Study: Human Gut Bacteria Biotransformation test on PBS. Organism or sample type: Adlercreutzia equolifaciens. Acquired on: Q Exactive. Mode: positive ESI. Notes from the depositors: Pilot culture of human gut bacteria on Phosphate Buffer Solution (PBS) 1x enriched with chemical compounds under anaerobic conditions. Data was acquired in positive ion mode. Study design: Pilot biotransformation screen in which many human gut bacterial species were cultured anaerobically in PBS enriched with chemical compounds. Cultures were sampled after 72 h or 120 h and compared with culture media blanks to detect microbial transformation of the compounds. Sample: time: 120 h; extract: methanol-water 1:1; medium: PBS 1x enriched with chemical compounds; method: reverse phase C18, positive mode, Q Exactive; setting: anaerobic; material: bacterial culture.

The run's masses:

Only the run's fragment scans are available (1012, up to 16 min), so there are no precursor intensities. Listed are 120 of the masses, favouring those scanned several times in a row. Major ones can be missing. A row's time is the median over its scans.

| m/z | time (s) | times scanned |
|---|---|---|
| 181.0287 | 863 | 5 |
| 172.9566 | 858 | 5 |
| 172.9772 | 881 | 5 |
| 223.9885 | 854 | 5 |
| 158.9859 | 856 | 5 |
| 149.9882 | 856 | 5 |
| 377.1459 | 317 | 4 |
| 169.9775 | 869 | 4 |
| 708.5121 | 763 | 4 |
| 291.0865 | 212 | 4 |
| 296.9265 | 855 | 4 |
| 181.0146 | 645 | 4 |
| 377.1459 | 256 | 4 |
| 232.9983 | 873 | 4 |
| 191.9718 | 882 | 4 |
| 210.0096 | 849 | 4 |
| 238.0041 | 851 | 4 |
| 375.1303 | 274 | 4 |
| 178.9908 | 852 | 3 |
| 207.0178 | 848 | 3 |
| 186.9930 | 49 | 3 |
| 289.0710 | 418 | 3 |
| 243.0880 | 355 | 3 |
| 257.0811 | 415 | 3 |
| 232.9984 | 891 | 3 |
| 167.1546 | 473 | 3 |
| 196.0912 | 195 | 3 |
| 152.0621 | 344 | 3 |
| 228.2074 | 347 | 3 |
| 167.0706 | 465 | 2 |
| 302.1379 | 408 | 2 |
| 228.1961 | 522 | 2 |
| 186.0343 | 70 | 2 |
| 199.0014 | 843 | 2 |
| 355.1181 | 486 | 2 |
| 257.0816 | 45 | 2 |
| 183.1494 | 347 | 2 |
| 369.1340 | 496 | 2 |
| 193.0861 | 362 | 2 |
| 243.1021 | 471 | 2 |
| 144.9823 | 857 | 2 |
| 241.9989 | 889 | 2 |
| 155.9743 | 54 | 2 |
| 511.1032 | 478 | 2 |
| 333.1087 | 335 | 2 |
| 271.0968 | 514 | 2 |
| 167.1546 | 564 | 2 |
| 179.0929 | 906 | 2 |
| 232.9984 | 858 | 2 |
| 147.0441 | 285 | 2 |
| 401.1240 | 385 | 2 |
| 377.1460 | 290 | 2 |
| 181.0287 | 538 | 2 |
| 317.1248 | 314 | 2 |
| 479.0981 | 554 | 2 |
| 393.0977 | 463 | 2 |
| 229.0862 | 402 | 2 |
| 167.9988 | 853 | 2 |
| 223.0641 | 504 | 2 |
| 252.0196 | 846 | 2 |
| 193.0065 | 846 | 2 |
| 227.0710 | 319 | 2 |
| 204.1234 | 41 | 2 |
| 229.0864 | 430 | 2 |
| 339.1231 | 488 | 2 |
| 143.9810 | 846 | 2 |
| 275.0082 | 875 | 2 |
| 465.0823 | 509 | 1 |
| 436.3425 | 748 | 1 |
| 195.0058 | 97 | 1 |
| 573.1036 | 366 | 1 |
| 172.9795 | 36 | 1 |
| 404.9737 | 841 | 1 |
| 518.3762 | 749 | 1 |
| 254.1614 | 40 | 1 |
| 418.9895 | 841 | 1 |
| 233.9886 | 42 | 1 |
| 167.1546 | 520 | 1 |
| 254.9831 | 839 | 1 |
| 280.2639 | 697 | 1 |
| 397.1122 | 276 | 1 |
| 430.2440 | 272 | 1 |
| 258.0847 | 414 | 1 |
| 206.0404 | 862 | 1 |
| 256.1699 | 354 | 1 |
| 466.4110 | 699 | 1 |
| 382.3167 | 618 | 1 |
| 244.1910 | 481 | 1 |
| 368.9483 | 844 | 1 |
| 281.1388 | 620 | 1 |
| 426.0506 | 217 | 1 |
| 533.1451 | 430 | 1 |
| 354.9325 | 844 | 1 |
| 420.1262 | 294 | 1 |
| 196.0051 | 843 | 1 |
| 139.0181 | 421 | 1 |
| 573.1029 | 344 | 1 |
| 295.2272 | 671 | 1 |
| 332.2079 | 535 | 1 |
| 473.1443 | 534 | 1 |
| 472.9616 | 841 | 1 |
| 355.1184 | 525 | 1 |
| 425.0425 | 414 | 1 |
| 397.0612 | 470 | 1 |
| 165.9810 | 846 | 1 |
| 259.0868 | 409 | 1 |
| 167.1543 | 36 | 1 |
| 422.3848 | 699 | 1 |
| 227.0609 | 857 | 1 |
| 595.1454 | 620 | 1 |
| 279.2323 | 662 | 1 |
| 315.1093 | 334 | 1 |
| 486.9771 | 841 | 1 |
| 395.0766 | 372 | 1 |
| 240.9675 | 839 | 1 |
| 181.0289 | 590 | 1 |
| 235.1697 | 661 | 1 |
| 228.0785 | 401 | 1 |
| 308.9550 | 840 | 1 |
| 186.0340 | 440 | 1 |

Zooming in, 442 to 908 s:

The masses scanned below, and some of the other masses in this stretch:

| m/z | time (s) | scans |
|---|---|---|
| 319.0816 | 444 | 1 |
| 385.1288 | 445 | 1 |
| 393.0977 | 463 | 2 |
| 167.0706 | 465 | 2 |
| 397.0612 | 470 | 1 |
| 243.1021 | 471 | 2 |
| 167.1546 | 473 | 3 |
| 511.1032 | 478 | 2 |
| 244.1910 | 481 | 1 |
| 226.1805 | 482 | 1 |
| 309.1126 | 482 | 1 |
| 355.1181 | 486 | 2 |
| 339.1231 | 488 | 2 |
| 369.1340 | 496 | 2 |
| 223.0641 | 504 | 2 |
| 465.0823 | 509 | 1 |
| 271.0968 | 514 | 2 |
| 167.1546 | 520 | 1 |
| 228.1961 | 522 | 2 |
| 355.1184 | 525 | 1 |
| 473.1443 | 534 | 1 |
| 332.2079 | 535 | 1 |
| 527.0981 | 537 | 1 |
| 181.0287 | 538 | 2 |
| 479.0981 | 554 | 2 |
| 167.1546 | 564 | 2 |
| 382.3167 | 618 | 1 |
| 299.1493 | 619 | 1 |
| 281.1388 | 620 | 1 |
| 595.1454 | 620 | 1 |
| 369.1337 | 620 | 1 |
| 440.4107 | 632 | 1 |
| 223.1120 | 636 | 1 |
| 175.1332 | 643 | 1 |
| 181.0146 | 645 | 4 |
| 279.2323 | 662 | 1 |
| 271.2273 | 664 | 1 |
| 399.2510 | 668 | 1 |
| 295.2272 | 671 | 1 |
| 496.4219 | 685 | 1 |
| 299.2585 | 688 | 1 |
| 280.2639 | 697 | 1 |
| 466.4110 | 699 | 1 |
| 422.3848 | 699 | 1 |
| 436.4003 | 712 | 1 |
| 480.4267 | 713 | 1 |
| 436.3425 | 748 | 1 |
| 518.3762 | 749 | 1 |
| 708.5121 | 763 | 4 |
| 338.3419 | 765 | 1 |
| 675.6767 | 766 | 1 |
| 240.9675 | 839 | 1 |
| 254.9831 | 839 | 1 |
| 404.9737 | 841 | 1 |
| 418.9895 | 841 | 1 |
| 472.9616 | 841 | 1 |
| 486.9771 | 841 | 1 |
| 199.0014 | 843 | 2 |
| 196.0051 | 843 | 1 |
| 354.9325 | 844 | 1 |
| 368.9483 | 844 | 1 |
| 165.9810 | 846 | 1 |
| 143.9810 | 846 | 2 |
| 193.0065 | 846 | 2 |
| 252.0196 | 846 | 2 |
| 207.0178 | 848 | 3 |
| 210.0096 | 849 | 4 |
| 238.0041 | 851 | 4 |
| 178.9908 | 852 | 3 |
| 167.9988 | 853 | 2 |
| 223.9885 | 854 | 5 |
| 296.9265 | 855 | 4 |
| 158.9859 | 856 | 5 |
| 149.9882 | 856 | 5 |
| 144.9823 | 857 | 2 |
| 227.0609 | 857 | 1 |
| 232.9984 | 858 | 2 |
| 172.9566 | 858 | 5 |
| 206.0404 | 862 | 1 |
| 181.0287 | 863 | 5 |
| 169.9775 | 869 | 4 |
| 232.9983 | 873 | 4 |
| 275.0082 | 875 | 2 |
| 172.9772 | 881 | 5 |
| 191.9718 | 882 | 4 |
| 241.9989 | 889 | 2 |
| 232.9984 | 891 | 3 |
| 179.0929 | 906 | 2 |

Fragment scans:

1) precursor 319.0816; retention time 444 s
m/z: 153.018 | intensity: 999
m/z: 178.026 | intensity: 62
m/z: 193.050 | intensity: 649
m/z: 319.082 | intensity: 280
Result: Likely formula C16H14O7 ([M+H]+, ion C16H15O7+).
Peak formulas, by exact mass: 153.018 C7H5O4+ loss of C9H10O3; 193.050 C10H9O4+ loss of C6H6O3; 319.082 C16H15O7+ (precursor)

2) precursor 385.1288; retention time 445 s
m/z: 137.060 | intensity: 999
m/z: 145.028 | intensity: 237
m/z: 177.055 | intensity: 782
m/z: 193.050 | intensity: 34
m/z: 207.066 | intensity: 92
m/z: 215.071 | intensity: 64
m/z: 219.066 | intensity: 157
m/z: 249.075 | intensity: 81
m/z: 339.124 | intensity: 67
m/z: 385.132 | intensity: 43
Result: Likely formula C21H20O7 ([M+H]+, ion C21H21O7+).
Peak formulas, by exact mass: 137.060 C8H9O2+; 145.028 C9H5O2+; 177.055 C10H9O3+; 207.066 C11H11O4+ loss of C10H10O3; 215.071 C13H11O3+ loss of C8H10O4; 219.066 C12H11O4+ loss of C9H10O3; 249.075 C13H13O5+ loss of C8H8O2; 385.132 C21H21O7+ (precursor)

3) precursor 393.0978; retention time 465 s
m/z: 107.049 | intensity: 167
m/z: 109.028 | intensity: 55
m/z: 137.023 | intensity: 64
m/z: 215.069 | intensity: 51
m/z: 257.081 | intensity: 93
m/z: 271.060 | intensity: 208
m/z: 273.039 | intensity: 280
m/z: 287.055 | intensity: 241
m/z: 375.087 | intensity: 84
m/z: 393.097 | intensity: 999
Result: Ion formula probably C22H17O7+.
Peak formulas, by exact mass: 107.049 C7H7O+; 109.028 C6H5O2+; 137.023 C7H5O3+; 215.069 C13H11O3+ loss of C9H6O4; 257.081 C15H13O4+ loss of C7H4O3; 271.060 C15H11O5+ loss of C7H6O2; 273.039 C14H9O6+ loss of C8H8O; 287.055 C15H11O6+ loss of C7H6O; 375.087 C22H15O6+ loss of H2O; 393.097 C22H17O7+ (precursor)

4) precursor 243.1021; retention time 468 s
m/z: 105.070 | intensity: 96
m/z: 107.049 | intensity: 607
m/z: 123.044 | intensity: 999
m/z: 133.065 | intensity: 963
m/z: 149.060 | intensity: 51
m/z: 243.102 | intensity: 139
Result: Neutral formula C15H14O3 ([M+H]+); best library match Equol, SMILES Oc1ccc(C2COc3cc(O)ccc3C2)cc1.
Peak formulas, by exact mass: 105.070 C8H9+ loss of C7H6O3; 107.049 C7H7O+ hydroxybenzyl; 123.044 C7H7O2+ loss of C8H8O; 133.065 C9H9O+ loss of C6H6O2; 149.060 C9H9O2+ (*C1COc2cc(O)ccc2C1); 243.102 C15H15O3+ (precursor)

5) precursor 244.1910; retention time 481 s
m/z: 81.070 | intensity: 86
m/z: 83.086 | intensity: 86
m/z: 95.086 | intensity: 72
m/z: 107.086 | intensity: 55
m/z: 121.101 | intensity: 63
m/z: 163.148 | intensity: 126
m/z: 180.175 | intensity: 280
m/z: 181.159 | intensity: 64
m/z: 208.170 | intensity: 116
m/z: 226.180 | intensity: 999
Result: Likely formula C13H25NO3 ([M+H]+, ion C13H26NO3+).
Peak formulas, by exact mass: 81.070 C6H9+ loss of C7H17NO3; 83.086 C6H11+ loss of C7H15NO3; 95.086 C7H11+ loss of C6H15NO3; 107.086 C8H11+; 121.101 C9H13+; 163.148 C12H19+; 180.175 C12H22N+ loss of CH2O2 + H2O; 181.159 C12H21O+ loss of CH5NO2; 208.170 C13H22NO+ loss of 2 H2O; 226.180 C13H24NO2+ loss of H2O
Chance of each structure for C13H25NO3 [M+H]+: 13-amino-13-oxotridecanoic acid, NC(=O)CCCCCCCCCCCC(=O)O (in silico): 21%; not listed: 79%

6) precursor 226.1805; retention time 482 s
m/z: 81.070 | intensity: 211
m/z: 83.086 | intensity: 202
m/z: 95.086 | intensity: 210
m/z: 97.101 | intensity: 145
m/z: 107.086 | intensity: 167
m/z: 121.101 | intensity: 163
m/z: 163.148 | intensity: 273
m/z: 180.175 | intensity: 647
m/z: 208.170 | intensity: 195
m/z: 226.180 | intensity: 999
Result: Appears at about the same time as scan 5, and together they fit one molecule, C13H25NO3, as [M+H]+ there and [M+H-H2O]+ here. So this ion is probably C13H24NO2+.
Peak formulas, by exact mass: 81.070 C6H9+ loss of C7H15NO2; 83.086 C6H11+ loss of C7H13NO2; 95.086 C7H11+ loss of C6H13NO2; 97.101 C7H13+ loss of C6H11NO2; 107.086 C8H11+ loss of C5H13NO2; 121.101 C9H13+ loss of C4H11NO2; 163.148 C12H19+ loss of CH5NO2; 180.175 C12H22N+ loss of CH2O2; 226.180 C13H24NO2+ (precursor)

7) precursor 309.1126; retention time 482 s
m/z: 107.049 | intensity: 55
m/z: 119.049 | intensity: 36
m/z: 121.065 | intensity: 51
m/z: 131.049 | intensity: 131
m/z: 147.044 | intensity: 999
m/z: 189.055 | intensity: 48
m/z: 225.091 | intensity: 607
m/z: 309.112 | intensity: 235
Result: C19H16O4, seen as [M+H]+. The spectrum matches Bisdemethoxycurcumin, O=C(C=Cc1ccc(O)cc1)CC(=O)C=Cc1ccc(O)cc1 (MSI level 2). The spectrum does not separate it from 5-hydroxy-1,7-bis(4-hydroxyphenyl)hepta-1,4,6-trien-3-one (O=C(C=Cc1ccc(O)cc1)C=C(O)C=Cc1ccc(O)cc1).
Peak formulas, by exact mass: 107.049 C7H7O+; 119.049 C8H7O+ loss of C11H10O3; 121.065 C8H9O+ loss of C11H8O3; 131.049 C9H7O+ loss of C10H10O3; 147.044 C9H7O2+ loss of C10H10O2; 189.055 C11H9O3+ loss of C8H8O; 225.091 C15H13O2+ loss of C4H4O2; 309.112 C19H17O4+ (precursor)

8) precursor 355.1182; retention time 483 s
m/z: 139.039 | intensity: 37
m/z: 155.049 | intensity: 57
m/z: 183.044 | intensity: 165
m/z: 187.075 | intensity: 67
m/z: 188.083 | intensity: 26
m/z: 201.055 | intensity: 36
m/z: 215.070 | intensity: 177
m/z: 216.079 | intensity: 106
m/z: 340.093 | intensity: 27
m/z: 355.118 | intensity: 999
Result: Likely formula C20H18O6 ([M+H]+, ion C20H19O6+).
Peak formulas, by exact mass: 139.039 C7H7O3+; 155.049 C11H7O+; 183.044 C12H7O2+ loss of C8H12O4; 187.075 C12H11O2+ loss of C8H8O4; 188.083 C12H12O2+•; 201.055 C12H9O3+ loss of C8H10O3; 215.070 C13H11O3+ loss of C7H8O3; 216.079 C13H12O3+•; 355.118 C20H19O6+ (precursor)

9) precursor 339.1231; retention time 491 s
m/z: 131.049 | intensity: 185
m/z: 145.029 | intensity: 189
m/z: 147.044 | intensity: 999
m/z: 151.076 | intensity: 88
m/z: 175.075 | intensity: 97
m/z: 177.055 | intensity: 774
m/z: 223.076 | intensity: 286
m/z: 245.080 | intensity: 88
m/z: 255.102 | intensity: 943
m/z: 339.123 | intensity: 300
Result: Putatively Demethoxycurcumin (C20H18O5, [M+H]+): COc1cc(C=CC(=O)CC(=O)C=Cc2ccc(O)cc2)ccc1O A positional isomer or stereoisomer could give the same spectrum.
Peak formulas, by exact mass: 131.049 C9H7O+; 145.029 C9H5O2+ loss of C11H14O3; 147.044 C9H7O2+ coumaroyl acylium; 151.076 C9H11O2+ loss of C11H8O3; 175.075 C11H11O2+ loss of C9H8O3; 177.055 C10H9O3+ feruloyl acylium; 223.076 C15H11O2+ loss of C5H8O3; 255.102 C16H15O3+ loss of C4H4O2; 339.123 C20H19O5+ (precursor)

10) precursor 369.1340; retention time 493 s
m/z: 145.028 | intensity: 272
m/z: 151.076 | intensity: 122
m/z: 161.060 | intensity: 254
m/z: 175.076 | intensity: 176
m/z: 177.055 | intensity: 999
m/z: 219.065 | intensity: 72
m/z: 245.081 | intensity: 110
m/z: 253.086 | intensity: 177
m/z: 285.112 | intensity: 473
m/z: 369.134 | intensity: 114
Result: Neutral formula C21H20O6 ([M+H]+); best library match curcumin, SMILES COc1cc(C=CC(=O)CC(=O)C=Cc2ccc(O)c(OC)c2)ccc1O. The spectrum does not separate it from COc1ccc(C=CC(=O)CC(=O)C=Cc2cccc(O)c2OC)cc1O.
Peak formulas, by exact mass: 145.028 C9H5O2+; 151.076 C9H11O2+; 161.060 C10H9O2+; 175.076 C11H11O2+ loss of C10H10O4; 177.055 C10H9O3+ loss of C11H12O3; 219.065 C12H11O4+ loss of C9H10O2; 245.081 C14H13O4+ loss of C7H8O2; 253.086 C16H13O3+ loss of C5H8O3; 285.112 C17H17O4+ loss of C4H4O2; 369.134 C21H21O6+ (precursor)

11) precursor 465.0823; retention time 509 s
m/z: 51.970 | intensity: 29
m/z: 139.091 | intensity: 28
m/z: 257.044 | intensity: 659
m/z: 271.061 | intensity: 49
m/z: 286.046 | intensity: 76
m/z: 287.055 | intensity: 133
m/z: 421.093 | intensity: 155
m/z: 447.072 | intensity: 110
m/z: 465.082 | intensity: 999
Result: Ion formula probably C24H17O10+.
Peak formulas, by exact mass: 257.044 C14H9O5+; 271.061 C15H11O5+ loss of C9H6O5; 287.055 C15H11O6+ loss of C9H6O4; 421.093 C23H17O8+ loss of CO2; 447.072 C24H15O9+ loss of H2O; 465.082 C24H17O10+ (precursor)

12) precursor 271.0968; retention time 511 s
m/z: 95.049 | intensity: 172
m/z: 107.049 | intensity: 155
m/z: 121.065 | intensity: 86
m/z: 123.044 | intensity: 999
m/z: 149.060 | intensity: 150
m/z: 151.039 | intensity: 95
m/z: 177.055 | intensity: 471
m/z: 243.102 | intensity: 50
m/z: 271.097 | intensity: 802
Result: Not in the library, but it fragments like Dihydrodaidzein (O=C1c2ccc(O)cc2OCC1c1ccc(O)cc1) offset by +14.0157 = +CH2. So [M+H]+ of C16H14O4. Reads as one more CH2 (methylated form or homolog). The scaffold is a hypothesis.
Peak formulas, by exact mass: 95.049 C6H7O+ loss of C10H8O3; 107.049 C7H7O+ loss of C9H8O3; 121.065 C8H9O+ loss of C8H6O3; 123.044 C7H7O2+ loss of C9H8O2; 149.060 C9H9O2+ loss of C7H6O2; 151.039 C8H7O3+ loss of C8H8O; 177.055 C10H9O3+ loss of C6H6O; 243.102 C15H15O3+ loss of CO; 271.097 C16H15O4+ (precursor)

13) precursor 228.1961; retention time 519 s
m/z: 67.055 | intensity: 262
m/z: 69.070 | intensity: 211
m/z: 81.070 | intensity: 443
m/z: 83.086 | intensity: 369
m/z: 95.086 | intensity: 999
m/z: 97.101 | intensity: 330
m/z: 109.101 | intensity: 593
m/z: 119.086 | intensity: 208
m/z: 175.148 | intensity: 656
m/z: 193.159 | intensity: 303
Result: Composition C13H26NO2+; not identified further.
Peak formulas, by exact mass: 67.055 C5H7+ loss of C8H19NO2; 69.070 C5H9+ loss of C8H17NO2; 81.070 C6H9+ loss of C7H17NO2; 83.086 C6H11+ loss of C7H15NO2; 95.086 C7H11+ loss of C6H15NO2; 97.101 C7H13+ loss of C6H13NO2; 109.101 C8H13+ loss of C5H13NO2; 119.086 C9H11+; 175.148 C13H19+ loss of 2 H2O + NH3; 193.159 C13H21O+ loss of H2O + NH3

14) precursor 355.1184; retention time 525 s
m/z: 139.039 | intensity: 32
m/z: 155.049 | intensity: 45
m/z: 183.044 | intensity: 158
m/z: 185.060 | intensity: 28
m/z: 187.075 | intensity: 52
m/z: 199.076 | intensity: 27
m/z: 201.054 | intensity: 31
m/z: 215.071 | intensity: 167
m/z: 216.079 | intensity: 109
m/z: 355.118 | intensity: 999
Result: Likely formula C20H18O6 ([M+H]+, ion C20H19O6+).
Peak formulas, by exact mass: 139.039 C7H7O3+; 155.049 C11H7O+; 183.044 C12H7O2+ loss of C8H12O4; 185.060 C12H9O2+ loss of C8H10O4; 187.075 C12H11O2+ loss of C8H8O4; 199.076 C13H11O2+ loss of C7H8O4; 201.054 C12H9O3+ loss of C8H10O3; 215.071 C13H11O3+ loss of C7H8O3; 216.079 C13H12O3+•; 355.118 C20H19O6+ (precursor)

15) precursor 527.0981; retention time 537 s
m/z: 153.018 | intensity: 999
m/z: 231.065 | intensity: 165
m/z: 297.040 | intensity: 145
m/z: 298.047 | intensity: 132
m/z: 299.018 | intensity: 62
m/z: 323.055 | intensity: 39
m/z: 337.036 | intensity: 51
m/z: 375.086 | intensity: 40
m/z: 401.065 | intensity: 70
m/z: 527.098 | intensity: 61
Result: Likely formula C29H18O10 ([M+H]+, ion C29H19O10+).
Peak formulas, by exact mass: 153.018 C7H5O4+; 231.065 C13H11O4+; 297.040 C16H9O6+; 298.047 C16H10O6+•; 401.065 C23H13O7+ loss of C6H6O3; 527.098 C29H19O10+ (precursor)

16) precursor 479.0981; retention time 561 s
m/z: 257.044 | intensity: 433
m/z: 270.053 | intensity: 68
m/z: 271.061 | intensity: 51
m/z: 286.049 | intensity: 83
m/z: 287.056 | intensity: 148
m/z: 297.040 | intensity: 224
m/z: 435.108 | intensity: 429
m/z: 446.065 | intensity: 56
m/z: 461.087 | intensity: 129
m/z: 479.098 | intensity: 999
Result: Likely formula C25H18O10 ([M+H]+, ion C25H19O10+).
Peak formulas, by exact mass: 257.044 C14H9O5+; 270.053 C15H10O5+•; 271.061 C15H11O5+; 297.040 C16H9O6+ loss of C9H10O4; 435.108 C24H19O8+ loss of CO2; 461.087 C25H17O9+ loss of H2O; 479.098 C25H19O10+ (precursor)
Chance of each structure for C25H18O10 [M+H]+: COc1cc(C2Oc3cc(O)c4c(=O)cc(-c5ccc(O)cc5)oc4c3OC2C(=O)O)ccc1O (in silico): 12%; COc1cc(C2Oc3cc4oc(-c5ccc(O)cc5)cc(=O)c4c(O)c3OC2C(=O)O)ccc1O (in silico): 9%; not listed: 79%

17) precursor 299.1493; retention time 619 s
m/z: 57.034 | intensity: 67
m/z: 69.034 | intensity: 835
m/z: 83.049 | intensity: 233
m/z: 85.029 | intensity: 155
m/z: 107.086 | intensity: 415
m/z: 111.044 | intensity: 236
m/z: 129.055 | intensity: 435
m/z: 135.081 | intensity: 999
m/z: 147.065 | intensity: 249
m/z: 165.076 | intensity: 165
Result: Likely formula C15H22O6 ([M+H]+, ion C15H23O6+).
Peak formulas, by exact mass: 57.034 C3H5O+; 69.034 C4H5O+; 83.049 C5H7O+; 85.029 C4H5O2+; 107.086 C8H11+ loss of C7H12O6; 111.044 C6H7O2+ loss of C9H16O4; 129.055 C6H9O3+ loss of C9H14O3; 135.081 C9H11O+ loss of C6H12O5; 147.065 C6H11O4+ loss of C9H12O2; 165.076 C6H13O5+ loss of C9H10O
Chance of each structure for C15H22O6 [M+H]+: Cc1ccc(C2OCC(O)C(C(O)C(O)CO)O2)cc1C: 14%; Cc1ccc(C2OC(CO)C(O)C(C(O)CO)O2)cc1C: 11%; Cc1ccc(C2OCC(O)C(C(O)C(O)CO)O2)c(C)c1: 5%; not listed: 70%

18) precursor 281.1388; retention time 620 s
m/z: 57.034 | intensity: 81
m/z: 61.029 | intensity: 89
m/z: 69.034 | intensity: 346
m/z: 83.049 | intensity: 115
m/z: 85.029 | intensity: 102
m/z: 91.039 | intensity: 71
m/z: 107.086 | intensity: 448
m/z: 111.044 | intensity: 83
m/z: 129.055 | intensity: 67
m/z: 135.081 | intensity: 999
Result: Comes out with scan 17, and together they fit one molecule, C15H22O6, as [M+H]+ there and [M+H-H2O]+ here. The ion is then C15H21O5+.
Peak formulas, by exact mass: 57.034 C3H5O+; 61.029 C2H5O2+; 69.034 C4H5O+; 83.049 C5H7O+ loss of C10H14O4; 85.029 C4H5O2+ loss of C11H16O3; 91.039 C3H7O3+ loss of C12H14O2; 107.086 C8H11+ loss of C7H10O5; 111.044 C6H7O2+ loss of C9H14O3; 129.055 C6H9O3+ loss of C9H12O2; 135.081 C9H11O+ loss of C6H10O4
Chance of each structure for C15H22O6 [M+H-H2O]+: Cc1ccc(C2OC(CO)C(O)C(C(O)CO)O2)cc1C: 27%; Cc1ccc(C2OCC(O)C(C(O)C(O)CO)O2)cc1C: 9%; Cc1ccc(C2OCC(O)C(C(O)C(O)CO)O2)c(C)c1: 7%; not listed: 57%

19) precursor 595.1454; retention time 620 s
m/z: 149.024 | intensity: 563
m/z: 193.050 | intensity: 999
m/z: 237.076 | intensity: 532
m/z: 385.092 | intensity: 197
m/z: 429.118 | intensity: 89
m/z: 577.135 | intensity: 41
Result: Composition C30H27O13+; not identified further.
Peak formulas, by exact mass: 149.024 C8H5O3+; 193.050 C10H9O4+; 237.076 C12H13O5+; 385.092 C20H17O8+; 429.118 C22H21O9+ loss of C8H6O4; 577.135 C30H25O12+ loss of H2O

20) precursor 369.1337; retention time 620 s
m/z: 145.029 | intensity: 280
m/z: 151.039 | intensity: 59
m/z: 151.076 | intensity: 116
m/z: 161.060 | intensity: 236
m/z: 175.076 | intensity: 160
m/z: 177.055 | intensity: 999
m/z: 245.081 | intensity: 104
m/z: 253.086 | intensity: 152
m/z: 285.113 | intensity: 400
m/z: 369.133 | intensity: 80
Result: Level 2: curcumin | C21H20O6 | [M+H]+ | c1(O)ccc(C=CC(=O)CC(=O)C=Cc2ccc(O)c(OC)c2)cc1OC Alternative with the same formula: COc1ccc(C=CC(=O)CC(=O)C=Cc2cccc(O)c2OC)cc1O.
Peak formulas, by exact mass: 145.029 C9H5O2+; 151.039 C8H7O3+; 151.076 C9H11O2+; 161.060 C10H9O2+; 175.076 C11H11O2+ loss of C10H10O4; 177.055 C10H9O3+ loss of C11H12O3; 245.081 C14H13O4+ loss of C7H8O2; 253.086 C16H13O3+ loss of C5H8O3; 285.113 C17H17O4+ loss of C4H4O2; 369.133 C21H21O6+ (precursor)

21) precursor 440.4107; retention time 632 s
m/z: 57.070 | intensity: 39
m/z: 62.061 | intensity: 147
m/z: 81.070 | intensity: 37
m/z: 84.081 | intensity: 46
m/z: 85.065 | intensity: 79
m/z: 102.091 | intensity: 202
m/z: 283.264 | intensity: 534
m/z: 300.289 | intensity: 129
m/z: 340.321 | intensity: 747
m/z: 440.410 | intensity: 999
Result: Likely formula C27H53NO3 ([M+H]+, ion C27H54NO3+).
Peak formulas, by exact mass: 57.070 C4H9+; 62.061 C2H8NO+; 81.070 C6H9+; 84.081 C5H10N+; 85.065 C5H9O+; 102.091 C5H12NO+; 283.264 C18H35O2+ loss of C9H19NO; 300.289 C18H38NO2+ loss of C9H16O; 340.321 C21H42NO2+ loss of C6H12O; 440.410 C27H54NO3+ (precursor)
Chance of each structure for C27H53NO3 [M+H]+: CCCCCCCCCCCCCCCC(=O)OCCN1C(C)(C)CC(O)CC1(C)C (in silico): 20%; not listed: 80%

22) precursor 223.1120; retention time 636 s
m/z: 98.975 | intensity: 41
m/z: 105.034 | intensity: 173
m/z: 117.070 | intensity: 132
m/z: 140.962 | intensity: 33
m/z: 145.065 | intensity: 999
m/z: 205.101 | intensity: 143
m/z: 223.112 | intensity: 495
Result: Likely formula C16H14O ([M+H]+, ion C16H15O+).
Peak formulas, by exact mass: 105.034 C7H5O+ loss of C9H10; 117.070 C9H9+ loss of C7H6O; 145.065 C10H9O+ loss of C6H6; 205.101 C16H13+ loss of H2O; 223.112 C16H15O+ (precursor)
Chance of each structure for C16H14O [M+H]+: 4-phenyl-3,4-dihydro-2H-naphthalen-1-one, O=C1CCC(c2ccccc2)c2ccccc21: 9%; Dypnone, CC(=CC(=O)c1ccccc1)c1ccccc1: 7%; not listed: 84%

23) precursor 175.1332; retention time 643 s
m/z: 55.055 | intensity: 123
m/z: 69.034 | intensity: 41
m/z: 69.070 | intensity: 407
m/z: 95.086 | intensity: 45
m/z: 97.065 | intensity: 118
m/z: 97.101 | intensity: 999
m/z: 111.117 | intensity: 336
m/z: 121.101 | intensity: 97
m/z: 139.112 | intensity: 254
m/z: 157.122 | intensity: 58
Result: Likely formula C9H18O3 ([M+H]+, ion C9H19O3+).
Peak formulas, by exact mass: 55.055 C4H7+ loss of C5H12O3; 69.034 C4H5O+; 69.070 C5H9+ loss of C4H10O3; 95.086 C7H11+; 97.065 C6H9O+; 97.101 C7H13+ loss of C2H6O3; 111.117 C8H15+ loss of CH2O2 + H2O; 121.101 C9H13+ loss of 3 H2O; 139.112 C9H15O+ loss of 2 H2O; 157.122 C9H17O2+ loss of H2O
Chance of each structure for C9H18O3 [M+H]+: Nonanoic acid, 3-hydroxy-, (S)-, CCCCCCC(O)CC(=O)O: 6%; 3-hydroxy-4-methyloctanoic acid, CCCCC(C)C(O)CC(=O)O: 5%; not listed: 89%

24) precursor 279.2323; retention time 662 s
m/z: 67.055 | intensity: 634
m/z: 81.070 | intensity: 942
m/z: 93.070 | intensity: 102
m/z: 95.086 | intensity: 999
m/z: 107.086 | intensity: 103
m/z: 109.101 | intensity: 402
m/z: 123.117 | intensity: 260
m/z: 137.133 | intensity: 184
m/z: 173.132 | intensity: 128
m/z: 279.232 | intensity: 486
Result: Composition C18H31O2+; not identified further.
Peak formulas, by exact mass: 67.055 C5H7+; 81.070 C6H9+ loss of C12H22O2; 93.070 C7H9+ loss of C11H22O2; 95.086 C7H11+ loss of C11H20O2; 107.086 C8H11+ loss of C10H20O2; 109.101 C8H13+ loss of C10H18O2; 123.117 C9H15+ loss of C9H16O2; 137.133 C10H17+ loss of C8H14O2; 279.232 C18H31O2+ (precursor)

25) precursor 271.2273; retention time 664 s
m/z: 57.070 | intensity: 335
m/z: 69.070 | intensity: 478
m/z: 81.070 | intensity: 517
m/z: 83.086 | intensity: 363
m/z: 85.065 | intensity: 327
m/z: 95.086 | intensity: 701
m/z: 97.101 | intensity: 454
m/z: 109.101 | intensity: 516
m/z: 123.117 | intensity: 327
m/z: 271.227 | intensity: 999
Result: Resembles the [M+H]+ spectrum of FA 18:2;O (m/z 297.2424); the precursor differs by -C2H2. That gives C16H30O3 ([M+H]+). Likely change: C2H2 fewer. The link is tentative.
Peak formulas, by exact mass: 57.070 C4H9+; 69.070 C5H9+; 81.070 C6H9+ loss of C10H22O3; 83.086 C6H11+ loss of C10H20O3; 85.065 C5H9O+ loss of C11H22O2; 95.086 C7H11+ loss of C9H20O3; 97.101 C7H13+ loss of C9H18O3; 109.101 C8H13+ loss of C8H18O3; 123.117 C9H15+ loss of C7H16O3; 271.227 C16H31O3+ (precursor)

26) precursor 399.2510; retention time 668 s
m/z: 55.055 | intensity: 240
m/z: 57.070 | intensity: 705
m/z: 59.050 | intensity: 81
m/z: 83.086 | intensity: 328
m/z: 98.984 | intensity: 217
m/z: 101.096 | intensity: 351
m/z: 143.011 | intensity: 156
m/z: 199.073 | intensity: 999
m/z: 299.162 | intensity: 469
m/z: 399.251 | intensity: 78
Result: [M+H]+ of C18H39O7P: Tri(butoxyethyl)phosphate, CCCCOCCOP(=O)(OCCOCCCC)OCCOCCCC.
Peak formulas, by exact mass: 55.055 C4H7+; 57.070 C4H9+ (*CCCC); 59.050 C3H7O+; 83.086 C6H11+; 98.984 H4O4P+; 101.096 C6H13O+ (*CCOCCCC); 143.011 C2H8O5P+; 199.073 C6H16O5P+; 299.162 C12H28O6P+ (*OP(=O)(OCCOCCCC)OCCOCCCC); 399.251 C18H40O7P+ (precursor)
Chance of each structure for C18H39O7P [M+H]+: Tri(butoxyethyl)phosphate, CCCCOCCOP(=O)(OCCOCCCC)OCCOCCCC: 97%; not listed: 3%

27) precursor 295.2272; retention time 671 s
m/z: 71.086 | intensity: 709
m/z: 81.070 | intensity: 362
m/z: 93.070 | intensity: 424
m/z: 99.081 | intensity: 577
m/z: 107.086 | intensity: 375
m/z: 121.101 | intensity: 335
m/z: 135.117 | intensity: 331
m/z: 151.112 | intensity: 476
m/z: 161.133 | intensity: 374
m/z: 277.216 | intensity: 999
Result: Composition C18H31O3+; not identified further.
Peak formulas, by exact mass: 71.086 C5H11+; 81.070 C6H9+; 93.070 C7H9+; 99.081 C6H11O+ loss of C12H20O2; 107.086 C8H11+ loss of C10H20O3; 121.101 C9H13+ loss of C9H18O3; 135.117 C10H15+ loss of C8H16O3; 151.112 C10H15O+ loss of C8H16O2; 161.133 C12H17+ loss of C6H14O3; 277.216 C18H29O2+ loss of H2O

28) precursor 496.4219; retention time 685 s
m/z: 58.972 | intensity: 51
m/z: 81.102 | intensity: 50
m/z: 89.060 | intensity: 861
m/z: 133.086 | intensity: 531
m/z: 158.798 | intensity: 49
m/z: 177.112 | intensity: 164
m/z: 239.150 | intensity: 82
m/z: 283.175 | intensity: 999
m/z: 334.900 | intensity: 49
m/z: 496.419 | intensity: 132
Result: Likely formula C26H54O7 ([M+NH4]+, ion C26H58NO7+). Likely class: Organooxygen compounds.
Peak formulas, by exact mass: 283.175 C12H27O7+; 496.419 C26H58NO7+ (precursor)

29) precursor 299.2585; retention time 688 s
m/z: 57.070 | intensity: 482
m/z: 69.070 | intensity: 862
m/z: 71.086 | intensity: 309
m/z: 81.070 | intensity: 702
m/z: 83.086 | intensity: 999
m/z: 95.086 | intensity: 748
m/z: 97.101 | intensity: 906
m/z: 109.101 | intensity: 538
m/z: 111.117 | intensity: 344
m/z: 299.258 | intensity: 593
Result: Composition C18H35O3+; not identified further.
Peak formulas, by exact mass: 57.070 C4H9+; 69.070 C5H9+; 71.086 C5H11+; 81.070 C6H9+; 83.086 C6H11+; 95.086 C7H11+; 97.101 C7H13+; 109.101 C8H13+ loss of C10H22O3; 111.117 C8H15+ loss of C10H20O3; 299.258 C18H35O3+ (precursor)

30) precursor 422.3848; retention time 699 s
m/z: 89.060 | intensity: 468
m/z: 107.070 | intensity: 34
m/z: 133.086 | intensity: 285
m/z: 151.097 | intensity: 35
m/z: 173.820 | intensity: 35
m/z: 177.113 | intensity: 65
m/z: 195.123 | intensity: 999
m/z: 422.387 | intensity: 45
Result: Likely formula C23H48O5 ([M+NH4]+, ion C23H52NO5+).
Peak formulas, by exact mass: 195.123 C8H19O5+; 422.387 C23H52NO5+ (precursor)
Chance of each structure for C23H48O5 [M+NH4]+: 2-[2-[2-(2-pentadecoxyethoxy)ethoxy]ethoxy]ethanol, CCCCCCCCCCCCCCCOCCOCCOCCOCCO: 48%; not listed: 52%

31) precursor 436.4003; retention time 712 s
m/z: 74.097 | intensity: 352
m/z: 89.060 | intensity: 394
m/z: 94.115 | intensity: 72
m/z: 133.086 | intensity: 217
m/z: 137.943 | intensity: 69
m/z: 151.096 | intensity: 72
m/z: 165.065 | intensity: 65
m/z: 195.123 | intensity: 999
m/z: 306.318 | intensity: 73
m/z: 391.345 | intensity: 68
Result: Composition C24H54NO5+; not identified further.
Peak formulas, by exact mass: 151.096 C6H15O4+; 195.123 C8H19O5+

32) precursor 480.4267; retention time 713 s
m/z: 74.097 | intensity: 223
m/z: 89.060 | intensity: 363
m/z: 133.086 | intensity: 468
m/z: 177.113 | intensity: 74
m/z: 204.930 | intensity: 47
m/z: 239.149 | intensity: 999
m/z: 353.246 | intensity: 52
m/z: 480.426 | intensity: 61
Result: Composition C26H58NO6+; not identified further.
Peak formulas, by exact mass: 239.149 C10H23O6+; 480.426 C26H58NO6+ (precursor)

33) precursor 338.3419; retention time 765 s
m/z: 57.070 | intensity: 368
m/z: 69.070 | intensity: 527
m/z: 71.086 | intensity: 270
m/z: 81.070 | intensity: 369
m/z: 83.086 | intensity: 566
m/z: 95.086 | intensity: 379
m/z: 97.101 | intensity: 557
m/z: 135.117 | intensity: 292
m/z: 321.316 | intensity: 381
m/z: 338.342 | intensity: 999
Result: Composition C22H44NO+; not identified further. Likely class: Fatty Acyls. May be an in-source fragment.
Peak formulas, by exact mass: 57.070 C4H9+; 69.070 C5H9+; 71.086 C5H11+; 81.070 C6H9+; 83.086 C6H11+; 95.086 C7H11+; 97.101 C7H13+; 135.117 C10H15+; 321.316 C22H41O+ loss of NH3; 338.342 C22H44NO+ (precursor)

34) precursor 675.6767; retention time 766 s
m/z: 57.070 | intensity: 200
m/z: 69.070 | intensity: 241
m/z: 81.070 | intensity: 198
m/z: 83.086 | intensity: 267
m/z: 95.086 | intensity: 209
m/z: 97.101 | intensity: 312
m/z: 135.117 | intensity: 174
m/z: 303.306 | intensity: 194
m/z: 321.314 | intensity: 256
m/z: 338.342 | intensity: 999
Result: Composition C44H87N2O2+; not identified further. Likely class: Fatty Acyls.
Peak formulas, by exact mass: 57.070 C4H9+; 69.070 C5H9+; 81.070 C6H9+; 83.086 C6H11+; 95.086 C7H11+; 97.101 C7H13+; 135.117 C10H15+; 338.342 C22H44NO+

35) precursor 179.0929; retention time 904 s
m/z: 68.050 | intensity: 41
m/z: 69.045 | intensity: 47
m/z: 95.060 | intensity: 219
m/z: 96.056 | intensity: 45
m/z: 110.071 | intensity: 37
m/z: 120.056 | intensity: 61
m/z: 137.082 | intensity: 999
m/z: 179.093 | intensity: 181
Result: Composition C8H11N4O+; not identified further.
Peak formulas, by exact mass: 68.050 C4H6N+ loss of C4H5N3O; 69.045 C3H5N2+ loss of C5H6N2O; 95.060 C5H7N2+ loss of C3H4N2O; 96.056 C4H6N3+ loss of C4H5NO; 120.056 C6H6N3+ loss of C2H5NO; 137.082 C6H9N4+ loss of C2H2O; 179.093 C8H11N4O+ (precursor)

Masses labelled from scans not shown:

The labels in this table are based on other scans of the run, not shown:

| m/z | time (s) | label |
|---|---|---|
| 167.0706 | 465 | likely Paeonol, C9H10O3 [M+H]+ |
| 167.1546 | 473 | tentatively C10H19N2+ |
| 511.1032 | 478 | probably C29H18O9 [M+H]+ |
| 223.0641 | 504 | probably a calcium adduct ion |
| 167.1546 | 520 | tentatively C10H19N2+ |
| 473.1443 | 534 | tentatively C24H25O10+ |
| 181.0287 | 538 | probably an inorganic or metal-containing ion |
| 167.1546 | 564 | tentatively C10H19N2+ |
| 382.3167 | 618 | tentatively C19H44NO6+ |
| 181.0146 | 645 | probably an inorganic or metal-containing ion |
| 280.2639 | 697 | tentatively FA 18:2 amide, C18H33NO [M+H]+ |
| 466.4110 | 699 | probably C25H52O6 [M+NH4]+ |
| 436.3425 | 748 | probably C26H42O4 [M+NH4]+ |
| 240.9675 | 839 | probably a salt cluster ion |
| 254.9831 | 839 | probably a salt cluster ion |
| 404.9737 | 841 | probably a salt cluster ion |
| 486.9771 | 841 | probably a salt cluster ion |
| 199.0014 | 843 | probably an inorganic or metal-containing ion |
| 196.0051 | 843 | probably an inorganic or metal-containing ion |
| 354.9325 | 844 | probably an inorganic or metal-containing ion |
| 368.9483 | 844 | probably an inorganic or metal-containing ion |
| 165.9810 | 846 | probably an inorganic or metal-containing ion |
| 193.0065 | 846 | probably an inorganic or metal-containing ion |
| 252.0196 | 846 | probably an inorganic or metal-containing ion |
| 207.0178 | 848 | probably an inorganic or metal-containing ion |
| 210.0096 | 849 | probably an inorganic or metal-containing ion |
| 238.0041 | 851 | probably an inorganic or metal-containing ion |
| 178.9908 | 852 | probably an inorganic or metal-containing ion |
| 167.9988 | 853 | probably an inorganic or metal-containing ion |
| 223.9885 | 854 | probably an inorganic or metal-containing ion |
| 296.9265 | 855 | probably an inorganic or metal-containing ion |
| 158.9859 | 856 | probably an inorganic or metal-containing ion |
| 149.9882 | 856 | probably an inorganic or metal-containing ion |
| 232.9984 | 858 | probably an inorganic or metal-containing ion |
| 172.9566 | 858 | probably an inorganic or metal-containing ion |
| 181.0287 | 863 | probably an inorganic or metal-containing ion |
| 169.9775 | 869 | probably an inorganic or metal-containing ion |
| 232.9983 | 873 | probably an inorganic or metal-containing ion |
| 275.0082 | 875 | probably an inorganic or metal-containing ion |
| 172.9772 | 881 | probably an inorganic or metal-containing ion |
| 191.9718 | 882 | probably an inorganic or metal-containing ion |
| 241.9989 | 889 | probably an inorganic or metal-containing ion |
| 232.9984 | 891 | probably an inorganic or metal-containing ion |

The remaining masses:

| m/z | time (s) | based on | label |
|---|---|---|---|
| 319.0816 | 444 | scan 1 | probably C16H14O7 [M+H]+ |
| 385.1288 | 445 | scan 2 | probably C21H20O7 [M+H]+ |
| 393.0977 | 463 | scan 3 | tentatively C22H17O7+ |
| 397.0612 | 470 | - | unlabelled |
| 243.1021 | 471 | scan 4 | putatively Equol, C15H14O3 [M+H]+ |
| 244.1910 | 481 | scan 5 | probably C13H25NO3 [M+H]+ |
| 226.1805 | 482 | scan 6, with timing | probably [M+H-H2O]+ of the molecule that gives 244.1910 (C13H25NO3) |
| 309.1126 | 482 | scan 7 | putatively Bisdemethoxycurcumin or an isomer, C19H16O4 [M+H]+ |
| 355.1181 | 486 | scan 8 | probably C20H18O6 [M+H]+ |
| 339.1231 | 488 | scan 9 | putatively Demethoxycurcumin, C20H18O5 [M+H]+ |
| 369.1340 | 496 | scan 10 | putatively curcumin or an isomer, C21H20O6 [M+H]+ |
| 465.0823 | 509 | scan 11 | tentatively C24H17O10+ |
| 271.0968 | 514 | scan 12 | probably C16H14O4 [M+H]+ |
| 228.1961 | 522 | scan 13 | C13H26NO2+ |
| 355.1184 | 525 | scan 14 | probably C20H18O6 [M+H]+ |
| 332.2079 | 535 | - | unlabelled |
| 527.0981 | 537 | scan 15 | probably C29H18O10 [M+H]+ |
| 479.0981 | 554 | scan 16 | probably C25H18O10 [M+H]+ |
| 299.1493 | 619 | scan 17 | probably C15H22O6 [M+H]+ |
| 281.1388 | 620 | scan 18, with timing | probably [M+H-H2O]+ of the molecule that gives 299.1493 (C15H22O6) |
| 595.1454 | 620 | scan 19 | C30H27O13+ |
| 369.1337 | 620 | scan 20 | putatively curcumin or an isomer, C21H20O6 [M+H]+ |
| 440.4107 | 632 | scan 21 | probably C27H53NO3 [M+H]+ |
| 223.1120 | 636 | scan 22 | probably C16H14O [M+H]+ |
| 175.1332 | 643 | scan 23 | probably C9H18O3 [M+H]+ |
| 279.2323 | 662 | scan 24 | C18H31O2+ |
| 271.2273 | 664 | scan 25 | probably C16H30O3 [M+H]+ |
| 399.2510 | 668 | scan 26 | Tri(butoxyethyl)phosphate, C18H39O7P [M+H]+, usually a lab contaminant |
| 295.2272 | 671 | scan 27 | C18H31O3+ |
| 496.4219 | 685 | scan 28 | probably C26H54O7 [M+NH4]+ |
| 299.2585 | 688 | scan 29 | C18H35O3+ |
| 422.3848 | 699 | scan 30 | probably C23H48O5 [M+NH4]+ |
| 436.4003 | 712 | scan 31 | C24H54NO5+ |
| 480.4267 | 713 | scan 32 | C26H58NO6+ |
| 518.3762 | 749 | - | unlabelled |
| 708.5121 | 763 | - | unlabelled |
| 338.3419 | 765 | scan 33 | C22H44NO+ |
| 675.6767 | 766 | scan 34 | C44H87N2O2+ |
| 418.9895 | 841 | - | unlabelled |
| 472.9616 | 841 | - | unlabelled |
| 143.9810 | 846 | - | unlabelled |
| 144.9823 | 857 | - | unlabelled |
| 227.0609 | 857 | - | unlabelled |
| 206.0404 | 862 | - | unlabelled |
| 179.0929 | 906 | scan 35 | C8H11N4O+ |

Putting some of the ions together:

- At 481 s, 2 masses probably come from one molecule, C13H25NO3: 244.1910 [M+H]+ and 226.1805 [M+H-H2O]+.
- At 619 s, 2 masses probably come from one molecule, C15H22O6: 299.1493 [M+H]+ and 281.1388 [M+H-H2O]+.